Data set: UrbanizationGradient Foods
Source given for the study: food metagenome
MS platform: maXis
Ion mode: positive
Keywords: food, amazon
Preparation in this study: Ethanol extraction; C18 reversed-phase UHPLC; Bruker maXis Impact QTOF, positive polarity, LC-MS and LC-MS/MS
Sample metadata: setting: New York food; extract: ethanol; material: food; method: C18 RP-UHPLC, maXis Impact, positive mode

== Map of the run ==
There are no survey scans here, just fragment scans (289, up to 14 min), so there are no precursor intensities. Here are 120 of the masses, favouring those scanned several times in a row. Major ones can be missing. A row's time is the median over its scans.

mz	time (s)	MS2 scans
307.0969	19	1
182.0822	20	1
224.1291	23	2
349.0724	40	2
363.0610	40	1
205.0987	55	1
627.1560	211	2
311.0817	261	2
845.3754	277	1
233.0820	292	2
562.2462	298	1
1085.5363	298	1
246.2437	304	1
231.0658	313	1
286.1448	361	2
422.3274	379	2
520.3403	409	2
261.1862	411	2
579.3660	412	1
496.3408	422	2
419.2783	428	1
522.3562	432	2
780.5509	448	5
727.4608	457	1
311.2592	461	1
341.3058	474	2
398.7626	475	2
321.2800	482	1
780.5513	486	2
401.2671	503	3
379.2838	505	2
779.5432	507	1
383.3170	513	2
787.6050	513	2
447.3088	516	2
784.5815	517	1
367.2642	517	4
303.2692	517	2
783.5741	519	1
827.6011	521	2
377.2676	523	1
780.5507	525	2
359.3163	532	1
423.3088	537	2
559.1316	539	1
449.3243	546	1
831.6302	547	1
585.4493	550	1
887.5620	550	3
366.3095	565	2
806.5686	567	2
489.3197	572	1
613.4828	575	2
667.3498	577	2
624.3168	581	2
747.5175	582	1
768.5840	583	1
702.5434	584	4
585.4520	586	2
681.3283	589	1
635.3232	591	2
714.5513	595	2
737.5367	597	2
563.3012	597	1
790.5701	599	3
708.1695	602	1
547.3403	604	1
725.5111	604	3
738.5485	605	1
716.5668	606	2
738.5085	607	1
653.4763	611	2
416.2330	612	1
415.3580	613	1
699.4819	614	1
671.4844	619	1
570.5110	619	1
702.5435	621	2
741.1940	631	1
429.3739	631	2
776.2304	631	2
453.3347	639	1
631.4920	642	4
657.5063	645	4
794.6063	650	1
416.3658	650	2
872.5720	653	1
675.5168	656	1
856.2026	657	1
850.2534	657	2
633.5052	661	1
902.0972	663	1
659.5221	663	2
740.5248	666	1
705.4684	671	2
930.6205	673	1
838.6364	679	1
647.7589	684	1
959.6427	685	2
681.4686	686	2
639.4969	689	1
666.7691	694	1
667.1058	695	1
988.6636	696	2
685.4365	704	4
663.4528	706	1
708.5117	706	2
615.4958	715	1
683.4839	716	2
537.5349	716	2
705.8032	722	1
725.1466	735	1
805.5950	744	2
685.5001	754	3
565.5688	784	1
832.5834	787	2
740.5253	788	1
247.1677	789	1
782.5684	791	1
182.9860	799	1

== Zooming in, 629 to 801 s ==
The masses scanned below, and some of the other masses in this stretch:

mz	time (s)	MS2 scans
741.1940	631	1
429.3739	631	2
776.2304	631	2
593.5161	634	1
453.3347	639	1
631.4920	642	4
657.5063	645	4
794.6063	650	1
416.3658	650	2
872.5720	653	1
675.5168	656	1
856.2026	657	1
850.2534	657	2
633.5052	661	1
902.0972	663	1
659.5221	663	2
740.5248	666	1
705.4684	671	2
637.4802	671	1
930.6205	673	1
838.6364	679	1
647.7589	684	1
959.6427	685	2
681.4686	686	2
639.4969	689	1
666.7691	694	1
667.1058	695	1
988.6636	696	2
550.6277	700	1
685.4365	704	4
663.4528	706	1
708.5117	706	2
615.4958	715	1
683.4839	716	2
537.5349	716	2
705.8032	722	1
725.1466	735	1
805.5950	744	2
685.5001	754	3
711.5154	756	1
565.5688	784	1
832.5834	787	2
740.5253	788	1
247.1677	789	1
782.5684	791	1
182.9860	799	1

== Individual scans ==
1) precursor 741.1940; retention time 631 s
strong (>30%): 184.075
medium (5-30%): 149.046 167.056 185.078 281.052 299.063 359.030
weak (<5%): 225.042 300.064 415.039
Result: Likely siloxane background ion. Estimated probability 0.95.

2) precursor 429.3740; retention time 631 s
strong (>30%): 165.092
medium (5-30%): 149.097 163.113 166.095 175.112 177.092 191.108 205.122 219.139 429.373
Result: Composition C29H49O2+; not identified further. Estimated probability 0.99. Class: Prenol lipids.
Peak assignments: m/z 149.097 C10H13O+; m/z 163.113 C11H15O+; m/z 165.092 C10H13O2+; m/z 175.112 C12H15O+; m/z 177.092 C11H13O2+; m/z 191.108 C12H15O2+; m/z 205.122 C13H17O2+; m/z 219.139 C14H19O2+; m/z 429.373 precursor

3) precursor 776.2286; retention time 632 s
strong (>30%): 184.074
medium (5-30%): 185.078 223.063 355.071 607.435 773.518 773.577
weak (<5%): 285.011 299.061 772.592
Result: Likely siloxane background ion. A better scan would help confirm this. Estimated probability 0.93.

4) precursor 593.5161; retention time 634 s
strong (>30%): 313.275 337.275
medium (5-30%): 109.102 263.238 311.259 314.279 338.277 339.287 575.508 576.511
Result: Best ion formula, uncertain: C37H69O5+.
Peak assignments: m/z 109.102 C8H13+; m/z 263.238 C18H31O+; m/z 311.259 C19H35O3+; m/z 313.275 C19H37O3+; m/z 337.275 C21H37O3+; m/z 575.508 C37H67O4+ loss of H2O

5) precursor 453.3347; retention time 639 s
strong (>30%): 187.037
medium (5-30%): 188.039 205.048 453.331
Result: Best ion formula, uncertain: C28H46NaO3+. Estimated probability 0.58.
Peak assignments: m/z 187.037 C9H8NaO3+; m/z 453.331 precursor
Possible structures for C28H46O3 [M+Na]+ (probability): Cc1c(O)cc2c(c1C=O)OC(C)(CCCC(C)CCCC(C)CCCC(C)C)CC2 (0.11); Cc1cc(O)c(C=O)c2c1OC(C)(CCCC(C)CCCC(C)CCCC(C)C)CC2 (0.10); CC(=O)c1c(O)ccc2c1OC(C)(CCCC(C)CCCC(C)CCCC(C)C)CC2 (0.06); CC(=O)c1cc2c(cc1O)OC(C)(CCCC(C)CCCC(C)CCCC(C)C)CC2 (0.04); something else (0.69)

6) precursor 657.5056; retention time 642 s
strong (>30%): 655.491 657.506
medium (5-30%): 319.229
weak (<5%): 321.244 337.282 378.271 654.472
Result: Composition C39H70NaO6+; not identified further. A better scan would help confirm this.

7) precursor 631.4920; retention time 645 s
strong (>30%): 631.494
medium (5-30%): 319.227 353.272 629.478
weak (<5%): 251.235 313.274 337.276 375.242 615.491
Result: Composition C37H68NaO6+; not identified further.

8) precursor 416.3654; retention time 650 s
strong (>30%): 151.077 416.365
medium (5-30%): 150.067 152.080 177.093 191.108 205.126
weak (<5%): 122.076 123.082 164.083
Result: Tentative formulas, best first: C24H51NO2P+, score 0.10. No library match.

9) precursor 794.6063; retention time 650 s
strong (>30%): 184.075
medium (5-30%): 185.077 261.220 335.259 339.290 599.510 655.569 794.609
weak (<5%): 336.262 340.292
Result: [M+H]+ of PC O-38:5, C46H84NO7P (rule-based lipid annotation).
Peak assignments: m/z 184.075 C5H15NO4P+; m/z 335.259 C21H35O3+; m/z 339.290 C21H39O3+; m/z 599.510 C39H67O4+; m/z 655.569 C43H75O4+; m/z 794.609 precursor

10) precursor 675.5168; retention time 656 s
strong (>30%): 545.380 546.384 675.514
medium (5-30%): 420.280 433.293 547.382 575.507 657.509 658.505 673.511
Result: Best ion formula, uncertain: C39H72NaO7+. Estimated probability 0.51.
Peak assignments: m/z 433.293 C24H42NaO5+; m/z 545.380 C31H54NaO6+; m/z 657.509 C39H70NaO6+ loss of H2O

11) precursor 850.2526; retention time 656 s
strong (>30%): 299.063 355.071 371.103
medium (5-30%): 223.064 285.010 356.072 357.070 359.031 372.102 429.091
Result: Likely siloxane background ion. Estimated probability 0.95.

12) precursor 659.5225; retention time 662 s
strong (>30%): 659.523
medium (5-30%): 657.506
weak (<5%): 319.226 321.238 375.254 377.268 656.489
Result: Composition C39H72NaO6+; not identified further.

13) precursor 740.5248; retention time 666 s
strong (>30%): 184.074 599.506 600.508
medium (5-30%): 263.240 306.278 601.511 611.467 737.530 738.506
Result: Composition C41H75NO8P+; not identified further. Estimated probability 1.00. Class: Glycerophospholipids.
Peak assignments: m/z 184.074 C5H15NO4P+; m/z 263.240 C18H31O+; m/z 599.506 C39H67O4+

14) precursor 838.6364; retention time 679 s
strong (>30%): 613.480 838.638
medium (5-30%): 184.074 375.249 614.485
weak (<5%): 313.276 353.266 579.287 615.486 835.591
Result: Composition C46H89NNaO10+; not identified further. Another ion of the same compound would help confirm this.

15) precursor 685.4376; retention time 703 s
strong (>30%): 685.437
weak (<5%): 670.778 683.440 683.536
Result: Composition C42H63NaO4P+; not identified further. Another ion of the same compound would help confirm this.

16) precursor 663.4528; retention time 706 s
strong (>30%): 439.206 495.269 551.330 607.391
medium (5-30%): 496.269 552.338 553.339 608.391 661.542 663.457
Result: Neutral formula C42H63O4P ([M+H]+); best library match Tris(2,4-di-tert-butylphenyl)phosphate, SMILES C(C)(C)(C)c1cc(C(C)(C)C)ccc1OP(=O)(Oc1ccc(C(C)(C)C)cc1C(C)(C)C)Oc1ccc(C(C)(C)C)cc1C(C)(C)C. Compound class: Organic acids and derivatives / Organic phosphoric acids and derivatives.
Peak assignments: m/z 439.206 C26H32O4P+; m/z 495.269 C30H40O4P+; m/z 551.330 C34H48O4P+; m/z 607.391 C38H56O4P+ loss of C4H8; m/z 663.457 precursor

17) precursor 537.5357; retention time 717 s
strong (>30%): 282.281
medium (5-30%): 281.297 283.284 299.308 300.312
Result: [M+H]+ of C34H68N2O2; a weak lead is N-[2-(hexadecanoylamino)ethyl]hexadecanamide, CCCCCCCCCCCCCCCC(=O)NCCNC(=O)CCCCCCCCCCCCCCC or something close to it. Estimated probability 0.68. Class: Fatty Acyls.
Peak assignments: m/z 281.297 C18H37N2+; m/z 282.281 C18H36NO+; m/z 299.308 C18H39N2O+

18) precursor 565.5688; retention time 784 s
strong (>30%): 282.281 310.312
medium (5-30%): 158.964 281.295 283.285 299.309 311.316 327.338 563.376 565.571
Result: Likely N-[2-(hexadecanoylamino)ethyl]octadecanamide, CCCCCCCCCCCCCCCCCC(=O)NCCNC(=O)CCCCCCCCCCCCCCC or a close isomer (C36H72N2O2, [M+H]+). Estimated probability 0.73. Class: Fatty Acyls.
Peak assignments: m/z 281.295 C18H37N2+; m/z 282.281 C18H36NO+; m/z 299.309 C18H39N2O+; m/z 310.312 C20H40NO+; m/z 327.338 C20H43N2O+; m/z 565.571 precursor

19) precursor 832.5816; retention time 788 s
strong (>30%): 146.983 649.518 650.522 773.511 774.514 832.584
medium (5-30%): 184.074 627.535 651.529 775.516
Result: Best ion formula, uncertain: C46H84NNaO8P+. Estimated probability 0.61.
Peak assignments: m/z 146.983 C2H5NaO4P+; m/z 773.511 C43H75NaO8P+ loss of C3H9N; m/z 774.514 C42H74NNaO8P+ loss of C4H10; m/z 832.584 precursor

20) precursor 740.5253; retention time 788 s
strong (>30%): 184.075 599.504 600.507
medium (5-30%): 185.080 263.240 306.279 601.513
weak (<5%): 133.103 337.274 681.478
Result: Composition C41H75NO8P+; not identified further. Estimated probability 1.00. Class: Glycerophospholipids.
Peak assignments: m/z 184.075 C5H15NO4P+; m/z 263.240 C18H31O+; m/z 306.279 C20H36NO+; m/z 599.504 C39H67O4+

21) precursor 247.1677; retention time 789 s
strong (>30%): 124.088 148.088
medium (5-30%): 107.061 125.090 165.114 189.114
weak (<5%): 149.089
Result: Best ion formula, uncertain: C12H19N6+. Estimated probability 0.74.
Peak assignments: m/z 107.061 C6H7N2+; m/z 124.088 C6H10N3+; m/z 148.088 C8H10N3+ loss of C4H9N3; m/z 165.114 C8H13N4+ loss of C4H6N2; m/z 189.114 C10H13N4+ loss of C2H6N2

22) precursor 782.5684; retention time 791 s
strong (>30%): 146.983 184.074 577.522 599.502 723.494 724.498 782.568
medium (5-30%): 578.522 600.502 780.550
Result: Composition C42H82NNaO8P+; not identified further. Estimated probability 0.97. Class: Glycerophospholipids.
Peak assignments: m/z 146.983 C2H5NaO4P+; m/z 600.502 C36H67NNaO4+; m/z 723.494 C39H73NaO8P+ loss of C3H9N; m/z 782.568 precursor

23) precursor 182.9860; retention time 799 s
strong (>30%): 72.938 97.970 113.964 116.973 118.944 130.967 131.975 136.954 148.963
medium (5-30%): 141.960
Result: Likely inorganic or metal-containing ion. Estimated probability 0.80.

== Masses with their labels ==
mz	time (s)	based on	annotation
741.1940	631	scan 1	probably a siloxane background ion
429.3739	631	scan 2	C29H49O2+
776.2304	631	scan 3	probably a siloxane background ion
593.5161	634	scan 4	tentatively C37H69O5+
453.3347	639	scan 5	tentatively C28H46NaO3+
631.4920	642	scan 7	probably C37H68NaO6+
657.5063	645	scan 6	probably C39H70NaO6+
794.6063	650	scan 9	PC O-38:5, C46H84NO7P [M+H]+
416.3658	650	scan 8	not assigned
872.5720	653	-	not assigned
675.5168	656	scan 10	tentatively C39H72NaO7+
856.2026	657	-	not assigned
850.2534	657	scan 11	probably a siloxane background ion
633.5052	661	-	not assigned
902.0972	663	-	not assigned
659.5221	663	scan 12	probably C39H72NaO6+
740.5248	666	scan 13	C41H75NO8P+
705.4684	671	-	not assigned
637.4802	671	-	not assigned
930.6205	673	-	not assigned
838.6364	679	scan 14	probably C46H89NNaO10+
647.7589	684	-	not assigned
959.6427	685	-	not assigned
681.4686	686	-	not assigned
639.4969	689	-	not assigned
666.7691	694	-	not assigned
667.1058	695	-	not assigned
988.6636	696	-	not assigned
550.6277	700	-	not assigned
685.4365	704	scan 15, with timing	probably [M+Na]+ of the molecule that gives 663.4528 (putatively Tris(2,4-di-tert-butylphenyl)phosphate), usually a lab contaminant
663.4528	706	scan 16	putatively Tris(2,4-di-tert-butylphenyl)phosphate, C42H63O4P [M+H]+, usually a lab contaminant
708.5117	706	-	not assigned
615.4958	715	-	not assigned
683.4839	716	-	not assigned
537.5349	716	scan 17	tentatively N-[2-(hexadecanoylamino)ethyl]hexadecanamide or an isomer, C34H68N2O2 [M+H]+, usually a lab contaminant
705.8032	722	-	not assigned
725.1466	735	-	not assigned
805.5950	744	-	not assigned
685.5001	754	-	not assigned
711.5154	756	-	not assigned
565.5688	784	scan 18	likely N-[2-(hexadecanoylamino)ethyl]octadecanamide or an isomer, C36H72N2O2 [M+H]+, usually a lab contaminant
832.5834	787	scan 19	tentatively C46H84NNaO8P+
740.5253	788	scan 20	C41H75NO8P+
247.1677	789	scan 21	tentatively C12H19N6+
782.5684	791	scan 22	C42H82NNaO8P+
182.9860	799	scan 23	probably an inorganic or metal-containing ion

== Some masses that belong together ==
- At 706 s, 2 masses probably come from one molecule, putatively Tris(2,4-di-tert-butylphenyl)phosphate (C42H63O4P), usually a lab contaminant: 663.4528 [M+H]+ and 685.4365 [M+Na]+.